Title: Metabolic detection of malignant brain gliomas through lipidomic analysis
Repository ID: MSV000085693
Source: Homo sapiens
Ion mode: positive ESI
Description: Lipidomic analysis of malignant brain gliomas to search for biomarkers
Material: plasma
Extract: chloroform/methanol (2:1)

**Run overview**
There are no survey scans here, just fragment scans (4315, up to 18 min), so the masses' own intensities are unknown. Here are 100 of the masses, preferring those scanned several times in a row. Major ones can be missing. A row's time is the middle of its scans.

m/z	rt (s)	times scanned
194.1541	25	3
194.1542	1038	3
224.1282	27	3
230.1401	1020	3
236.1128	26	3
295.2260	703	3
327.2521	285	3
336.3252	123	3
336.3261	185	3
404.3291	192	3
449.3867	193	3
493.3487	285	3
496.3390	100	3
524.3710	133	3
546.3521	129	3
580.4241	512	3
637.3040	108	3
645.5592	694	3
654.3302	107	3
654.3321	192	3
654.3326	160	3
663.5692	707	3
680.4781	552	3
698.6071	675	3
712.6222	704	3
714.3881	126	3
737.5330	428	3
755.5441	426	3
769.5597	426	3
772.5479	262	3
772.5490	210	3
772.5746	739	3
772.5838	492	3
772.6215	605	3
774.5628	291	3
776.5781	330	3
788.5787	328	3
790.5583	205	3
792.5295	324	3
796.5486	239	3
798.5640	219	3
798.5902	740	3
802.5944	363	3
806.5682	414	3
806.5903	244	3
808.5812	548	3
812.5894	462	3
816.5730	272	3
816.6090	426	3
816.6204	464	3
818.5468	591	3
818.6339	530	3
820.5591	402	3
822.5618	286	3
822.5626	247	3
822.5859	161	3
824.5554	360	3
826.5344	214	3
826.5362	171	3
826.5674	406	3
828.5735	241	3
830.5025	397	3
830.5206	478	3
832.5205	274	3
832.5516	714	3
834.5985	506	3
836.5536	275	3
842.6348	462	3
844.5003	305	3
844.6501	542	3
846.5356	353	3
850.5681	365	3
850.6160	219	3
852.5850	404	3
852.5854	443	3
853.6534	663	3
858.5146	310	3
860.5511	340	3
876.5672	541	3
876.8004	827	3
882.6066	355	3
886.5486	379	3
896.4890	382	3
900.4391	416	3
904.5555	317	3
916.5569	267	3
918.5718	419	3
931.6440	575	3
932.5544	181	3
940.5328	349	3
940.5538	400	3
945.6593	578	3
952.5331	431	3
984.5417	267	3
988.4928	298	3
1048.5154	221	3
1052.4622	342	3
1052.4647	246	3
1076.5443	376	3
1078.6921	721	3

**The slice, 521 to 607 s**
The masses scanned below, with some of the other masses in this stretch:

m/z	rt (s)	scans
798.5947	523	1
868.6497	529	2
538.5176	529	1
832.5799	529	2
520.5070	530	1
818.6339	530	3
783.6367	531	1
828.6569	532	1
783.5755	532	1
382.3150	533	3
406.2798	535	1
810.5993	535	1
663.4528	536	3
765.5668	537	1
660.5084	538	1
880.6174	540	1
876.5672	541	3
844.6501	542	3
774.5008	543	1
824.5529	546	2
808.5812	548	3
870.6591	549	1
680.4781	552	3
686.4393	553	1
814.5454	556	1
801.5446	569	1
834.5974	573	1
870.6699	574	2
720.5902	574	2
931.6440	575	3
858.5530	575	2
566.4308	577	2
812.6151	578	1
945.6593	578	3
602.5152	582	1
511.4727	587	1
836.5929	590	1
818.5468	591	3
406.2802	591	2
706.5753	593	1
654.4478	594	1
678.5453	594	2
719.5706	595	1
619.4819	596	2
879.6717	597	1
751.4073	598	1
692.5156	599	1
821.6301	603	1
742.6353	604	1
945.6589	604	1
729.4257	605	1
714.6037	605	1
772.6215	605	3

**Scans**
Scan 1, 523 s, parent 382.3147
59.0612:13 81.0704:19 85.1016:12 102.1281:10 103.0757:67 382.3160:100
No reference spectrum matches. Formula: undetermined. By mass alone: 102.1281 C6H16N+, 85.1016 C6H13+, 81.0704 C6H9+, 59.0612 C2H7N2+.

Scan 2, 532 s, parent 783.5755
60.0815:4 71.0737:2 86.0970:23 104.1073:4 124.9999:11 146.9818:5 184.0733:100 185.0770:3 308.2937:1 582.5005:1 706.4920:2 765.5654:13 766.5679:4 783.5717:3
Probably SM 37:1;O2, C42H85N2O6P, as [M+K]+. This ion alone may not settle the call. (p = 0.72).
Assigned peaks: 86.0970 = C5H12N+; 765.5654 = C42H83KN2O5P+ (loss of H2O); 783.5717 = C42H85KN2O6P+ precursor

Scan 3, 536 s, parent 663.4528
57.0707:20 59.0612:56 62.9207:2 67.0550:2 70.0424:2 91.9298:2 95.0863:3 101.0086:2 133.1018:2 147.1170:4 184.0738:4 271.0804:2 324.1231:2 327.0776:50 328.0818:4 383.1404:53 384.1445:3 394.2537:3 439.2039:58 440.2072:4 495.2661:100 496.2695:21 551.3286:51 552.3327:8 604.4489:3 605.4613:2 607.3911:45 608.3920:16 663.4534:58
[M+H]+ of C42H63O4P; probably Tris(2,4-di-tert-butylphenyl)phosphate, CC(C)(C)c1ccc(OP(=O)(Oc2ccc(C(C)(C)C)cc2C(C)(C)C)Oc2ccc(C(C)(C)C)cc2C(C)(C)C)c(C(C)(C)C)c1 or a near isomer. (p = 0.80).
Possible structures for C42H63O4P [M+H]+ (probability): Tris(2,4-di-tert-butylphenyl)phosphate, CC(C)(C)c1ccc(OP(=O)(Oc2ccc(C(C)(C)C)cc2C(C)(C)C)Oc2ccc(C(C)(C)C)cc2C(C)(C)C)c(C(C)(C)C)c1 0.32; none of these 0.68
Assigned peaks: 57.0707 = C4H9+; 147.1170 = C11H15+; 327.0776 = C18H16O4P+; 383.1404 = C22H24O4P+; 439.2039 = C26H32O4P+; 495.2661 = C30H40O4P+; 551.3286 = C34H48O4P+; 607.3911 = C38H56O4P+ (loss of C4H8); 663.4534 = C42H64O4P+ precursor

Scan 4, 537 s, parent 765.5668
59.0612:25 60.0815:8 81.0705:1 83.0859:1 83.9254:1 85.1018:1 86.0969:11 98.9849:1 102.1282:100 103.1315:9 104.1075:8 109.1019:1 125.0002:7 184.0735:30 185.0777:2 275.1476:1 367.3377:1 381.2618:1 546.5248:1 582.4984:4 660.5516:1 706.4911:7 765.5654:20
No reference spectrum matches. Formula: undetermined. By mass alone: 104.1075 C5H14NO+, 102.1282 C6H16N+, 86.0969 C5H12N+, 60.0815 C3H10N+, 59.0612 C2H7N2+.

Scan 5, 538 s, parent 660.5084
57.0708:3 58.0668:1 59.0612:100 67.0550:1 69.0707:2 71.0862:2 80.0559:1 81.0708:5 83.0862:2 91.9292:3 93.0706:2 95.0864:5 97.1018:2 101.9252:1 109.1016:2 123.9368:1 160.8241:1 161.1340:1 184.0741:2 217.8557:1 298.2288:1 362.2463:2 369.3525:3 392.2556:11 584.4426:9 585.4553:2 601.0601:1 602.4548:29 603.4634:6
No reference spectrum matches. Formula: undetermined. By mass alone: 81.0708 C6H9+, 59.0612 C2H7N2+.

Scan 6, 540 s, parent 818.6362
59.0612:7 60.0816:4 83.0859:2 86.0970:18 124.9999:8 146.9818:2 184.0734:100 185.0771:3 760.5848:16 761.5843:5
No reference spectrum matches. Formula: undetermined. By mass alone: 86.0970 C5H12N+, 59.0612 C2H7N2+.

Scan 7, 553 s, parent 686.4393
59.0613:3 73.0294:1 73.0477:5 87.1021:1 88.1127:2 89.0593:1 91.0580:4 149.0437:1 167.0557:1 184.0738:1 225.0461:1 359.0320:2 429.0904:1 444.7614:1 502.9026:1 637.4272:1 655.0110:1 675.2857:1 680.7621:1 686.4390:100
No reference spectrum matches. Formula: undetermined. By mass alone: 89.0593 C4H9O2+, 88.1127 C5H14N+, 73.0294 C3H5O2+, 59.0613 C2H7N2+. Possible markers: 89.0593 (polyethylene glycol unit).

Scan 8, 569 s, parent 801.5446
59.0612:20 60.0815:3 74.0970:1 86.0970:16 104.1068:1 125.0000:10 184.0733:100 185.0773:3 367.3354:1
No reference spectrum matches. Formula: undetermined. By mass alone: 86.0970 C5H12N+, 59.0612 C2H7N2+.

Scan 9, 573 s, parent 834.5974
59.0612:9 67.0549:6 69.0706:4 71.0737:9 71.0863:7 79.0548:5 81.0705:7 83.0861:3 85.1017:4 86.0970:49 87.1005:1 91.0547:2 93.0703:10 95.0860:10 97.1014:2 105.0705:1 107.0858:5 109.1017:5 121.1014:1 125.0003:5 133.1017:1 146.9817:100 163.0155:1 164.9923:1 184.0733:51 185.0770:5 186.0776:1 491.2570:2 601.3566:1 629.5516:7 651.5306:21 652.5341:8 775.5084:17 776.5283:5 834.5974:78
C46H86NNaO8P+; most likely C46H86NO8P as [M+Na]+. No structure assigned. (p = 0.83). Class: Glycerophospholipids.
Assigned peaks: 67.0549 = C5H7+; 71.0863 = C5H11+; 79.0548 = C6H7+; 81.0705 = C6H9+; 85.1017 = C6H13+; 86.0970 = C5H12N+; 93.0703 = C7H9+; 95.0860 = C7H11+; 107.0858 = C8H11+; 109.1017 = C8H13+; 146.9817 = C2H5NaO4P+; 834.5974 = C46H86NNaO8P+ precursor

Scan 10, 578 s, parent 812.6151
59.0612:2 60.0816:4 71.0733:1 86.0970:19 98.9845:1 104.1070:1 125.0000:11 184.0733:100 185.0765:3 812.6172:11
Comes out with scan 9, and the two masses fit one molecule, C46H86NO8P, as [M+Na]+ there and [M+H]+ here. [M+H]+ of PC 38:3, C46H86NO8P (rule-based lipid annotation). Only the total of carbons and double bonds is known.
Assigned peaks: 86.0970 = C5H12N+; 125.0000 = C2H6O4P+; 812.6172 = C46H87NO8P+ precursor

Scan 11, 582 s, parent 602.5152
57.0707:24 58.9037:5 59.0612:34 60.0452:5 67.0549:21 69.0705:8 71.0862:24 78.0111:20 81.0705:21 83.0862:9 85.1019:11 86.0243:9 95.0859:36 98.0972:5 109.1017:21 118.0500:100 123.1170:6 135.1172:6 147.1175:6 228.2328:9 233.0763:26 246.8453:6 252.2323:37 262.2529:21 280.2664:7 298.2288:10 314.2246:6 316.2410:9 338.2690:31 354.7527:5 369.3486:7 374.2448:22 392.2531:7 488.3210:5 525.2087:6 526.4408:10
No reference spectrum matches. Candidate ion formulas, none certain: C38H68NO4+ 0.64. If C38H68NO4+: assigned ions: 338.2690 C20H36NO3+, 280.2664 C18H34NO+, 262.2529 C18H32N+, 252.2323 C16H30NO+, 228.2328 C14H30NO+, 147.1175 C11H15+, 135.1172 C10H15+, 123.1170 C9H15+, 109.1017 C8H13+, 95.0859 C7H11+, 85.1019 C6H13+, 83.0862 C6H11+, 81.0705 C6H9+, 71.0862 C5H11+, 69.0705 C5H9+, 67.0549 C5H7+, 57.0707 C4H9+.

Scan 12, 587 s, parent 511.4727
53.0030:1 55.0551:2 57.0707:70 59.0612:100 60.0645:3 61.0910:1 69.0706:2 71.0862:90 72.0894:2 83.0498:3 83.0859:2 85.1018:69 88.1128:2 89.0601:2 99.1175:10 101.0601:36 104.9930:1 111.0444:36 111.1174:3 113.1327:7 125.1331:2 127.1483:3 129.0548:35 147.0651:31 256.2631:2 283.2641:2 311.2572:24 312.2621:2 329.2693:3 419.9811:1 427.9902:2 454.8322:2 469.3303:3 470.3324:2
The ion is C32H63O4+. (p = 0.98).
Assigned peaks: 57.0707 = C4H9+; 71.0862 = C5H11+; 85.1018 = C6H13+; 99.1175 = C7H15+; 101.0601 = C5H9O2+; 111.0444 = C6H7O2+; 113.1327 = C8H17+; 129.0548 = C6H9O3+; 147.0651 = C6H11O4+; 311.2572 = C19H35O3+

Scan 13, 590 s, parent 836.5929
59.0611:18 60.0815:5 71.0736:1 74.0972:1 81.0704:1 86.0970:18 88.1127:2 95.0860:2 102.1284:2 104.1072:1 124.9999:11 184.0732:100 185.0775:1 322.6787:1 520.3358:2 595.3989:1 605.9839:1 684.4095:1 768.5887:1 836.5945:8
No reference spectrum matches. Formula: undetermined. By mass alone: 86.0970 C5H12N+, 60.0815 C3H10N+, 59.0611 C2H7N2+.

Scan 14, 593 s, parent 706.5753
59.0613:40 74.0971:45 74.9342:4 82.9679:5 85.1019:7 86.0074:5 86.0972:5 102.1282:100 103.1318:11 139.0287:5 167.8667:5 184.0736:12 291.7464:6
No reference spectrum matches. Formula: undetermined. By mass alone: 102.1282 C6H16N+, 85.1019 C6H13+, 74.0971 C4H12N+, 59.0613 C2H7N2+.

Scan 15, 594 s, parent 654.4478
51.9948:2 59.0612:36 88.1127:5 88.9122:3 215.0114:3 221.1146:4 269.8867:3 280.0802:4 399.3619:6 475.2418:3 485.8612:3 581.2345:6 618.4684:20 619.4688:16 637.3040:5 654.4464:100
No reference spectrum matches. Formula: undetermined. By mass alone: 88.1127 C5H14N+, 59.0612 C2H7N2+.

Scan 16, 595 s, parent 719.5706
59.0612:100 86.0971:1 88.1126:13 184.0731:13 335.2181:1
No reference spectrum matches. Candidate ion formulas, none certain: C39H80N2O7P+ 0.20. By mass alone: 88.1126 C5H14N+, 59.0612 C2H7N2+.

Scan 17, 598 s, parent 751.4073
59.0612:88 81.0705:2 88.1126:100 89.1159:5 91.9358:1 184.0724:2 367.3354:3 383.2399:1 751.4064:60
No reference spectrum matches. Formula: undetermined. By mass alone: 88.1126 C5H14N+, 59.0612 C2H7N2+.

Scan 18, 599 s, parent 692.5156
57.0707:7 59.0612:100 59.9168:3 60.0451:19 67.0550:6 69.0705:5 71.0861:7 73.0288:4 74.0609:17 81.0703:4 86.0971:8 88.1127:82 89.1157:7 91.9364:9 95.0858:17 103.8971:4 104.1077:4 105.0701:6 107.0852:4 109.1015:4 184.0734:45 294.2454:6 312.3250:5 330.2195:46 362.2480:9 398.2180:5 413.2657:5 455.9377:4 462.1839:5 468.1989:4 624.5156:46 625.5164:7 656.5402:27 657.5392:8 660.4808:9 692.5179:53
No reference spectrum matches. Formula: undetermined. Precursor loses HCl to 656.5402. By mass alone: 105.0701 C8H9+, 95.0858 C7H11+, 88.1127 C5H14N+, 86.0971 C5H12N+, 74.0609 C3H8NO+, 71.0861 C5H11+, 67.0550 C5H7+, 60.0451 C2H6NO+, 59.0612 C2H7N2+, 57.0707 C4H9+.

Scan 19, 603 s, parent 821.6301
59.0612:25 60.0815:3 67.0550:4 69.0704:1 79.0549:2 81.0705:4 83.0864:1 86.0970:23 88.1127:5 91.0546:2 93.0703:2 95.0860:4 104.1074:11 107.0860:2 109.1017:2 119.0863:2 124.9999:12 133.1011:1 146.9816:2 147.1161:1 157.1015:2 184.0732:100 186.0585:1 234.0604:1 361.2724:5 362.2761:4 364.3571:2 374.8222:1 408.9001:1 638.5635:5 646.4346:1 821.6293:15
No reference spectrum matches. Formula: undetermined. By mass alone: 104.1074 C5H14NO+, 88.1127 C5H14N+, 86.0970 C5H12N+, 59.0612 C2H7N2+.

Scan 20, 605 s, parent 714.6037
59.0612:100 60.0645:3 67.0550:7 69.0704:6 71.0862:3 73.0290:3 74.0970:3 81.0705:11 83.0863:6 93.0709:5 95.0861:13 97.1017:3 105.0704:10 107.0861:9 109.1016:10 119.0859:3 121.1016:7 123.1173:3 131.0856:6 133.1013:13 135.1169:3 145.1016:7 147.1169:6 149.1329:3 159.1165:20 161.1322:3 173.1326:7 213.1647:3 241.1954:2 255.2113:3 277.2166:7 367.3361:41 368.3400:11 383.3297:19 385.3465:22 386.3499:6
Best ion formula, uncertain: C45H80NO5+. This scan alone may not settle the call. (p = 0.61).
Assigned peaks: 67.0550 = C5H7+; 69.0704 = C5H9+; 81.0705 = C6H9+; 83.0863 = C6H11+; 93.0709 = C7H9+; 95.0861 = C7H11+; 105.0704 = C8H9+; 107.0861 = C8H11+; 109.1016 = C8H13+; 121.1016 = C9H13+; 131.0856 = C10H11+; 133.1013 = C10H13+; 145.1016 = C11H13+; 147.1169 = C11H15+; 159.1165 = C12H15+; 173.1326 = C13H17+; 277.2166 = C18H29O2+; 367.3361 = C27H43+; 383.3297 = C27H43O+; 385.3465 = C27H45O+

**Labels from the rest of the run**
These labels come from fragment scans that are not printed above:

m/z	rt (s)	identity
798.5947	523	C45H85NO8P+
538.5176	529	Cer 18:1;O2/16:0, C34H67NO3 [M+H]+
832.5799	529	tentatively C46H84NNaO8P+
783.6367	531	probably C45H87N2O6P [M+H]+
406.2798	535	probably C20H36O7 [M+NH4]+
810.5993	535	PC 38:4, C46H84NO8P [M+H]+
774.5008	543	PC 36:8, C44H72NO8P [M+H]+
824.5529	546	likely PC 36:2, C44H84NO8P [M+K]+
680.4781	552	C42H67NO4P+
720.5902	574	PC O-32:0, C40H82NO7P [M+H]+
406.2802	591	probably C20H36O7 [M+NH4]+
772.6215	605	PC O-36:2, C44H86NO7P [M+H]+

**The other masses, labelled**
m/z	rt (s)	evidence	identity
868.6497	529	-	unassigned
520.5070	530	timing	probably [M+H-H2O]+ of the molecule that gives 538.5176 (Cer 18:1;O2/16:0)
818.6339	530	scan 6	unassigned
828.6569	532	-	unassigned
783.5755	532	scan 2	likely SM 37:1;O2, C42H85N2O6P [M+K]+
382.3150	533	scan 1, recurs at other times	unassigned (perhaps background, or a peak's tail)
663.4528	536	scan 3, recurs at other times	likely Tris(2,4-di-tert-butylphenyl)phosphate or an isomer, C42H63O4P [M+H]+, usually a lab contaminant (perhaps background, or a peak's tail)
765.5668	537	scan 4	unassigned
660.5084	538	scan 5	unassigned
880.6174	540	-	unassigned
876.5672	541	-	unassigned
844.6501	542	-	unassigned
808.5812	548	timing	probably [M+Na]+ of the molecule that gives 824.5529 (likely PC 36:2)
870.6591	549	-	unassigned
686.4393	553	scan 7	unassigned
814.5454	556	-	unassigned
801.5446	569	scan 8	unassigned
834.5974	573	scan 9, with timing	probably [M+Na]+ of the molecule that gives 812.6151 (PC 38:3)
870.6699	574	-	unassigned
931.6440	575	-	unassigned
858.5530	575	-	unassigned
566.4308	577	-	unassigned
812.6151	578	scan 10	PC 38:3, C46H86NO8P [M+H]+
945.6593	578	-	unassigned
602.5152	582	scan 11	unassigned
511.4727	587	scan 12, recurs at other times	C32H63O4+ (perhaps background, or a peak's tail)
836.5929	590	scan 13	unassigned
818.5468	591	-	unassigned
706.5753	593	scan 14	unassigned
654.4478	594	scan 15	unassigned
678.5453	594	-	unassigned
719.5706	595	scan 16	unassigned
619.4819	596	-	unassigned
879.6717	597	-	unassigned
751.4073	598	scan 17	unassigned
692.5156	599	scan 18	unassigned
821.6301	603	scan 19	unassigned
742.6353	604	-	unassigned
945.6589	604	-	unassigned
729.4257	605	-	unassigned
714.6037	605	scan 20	tentatively C45H80NO5+

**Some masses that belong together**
- At 529 s, 2 masses probably come from one molecule, Cer 18:1;O2/16:0 (C34H67NO3): 538.5176 [M+H]+ and 520.5070 [M+H-H2O]+.
- At 546 s, 2 masses probably come from one molecule, likely PC 36:2 (C44H84NO8P): 824.5529 [M+K]+ and 808.5812 [M+Na]+.
- At 578 s, 2 masses probably come from one molecule, PC 38:3 (C46H86NO8P): 812.6151 [M+H]+ and 834.5974 [M+Na]+.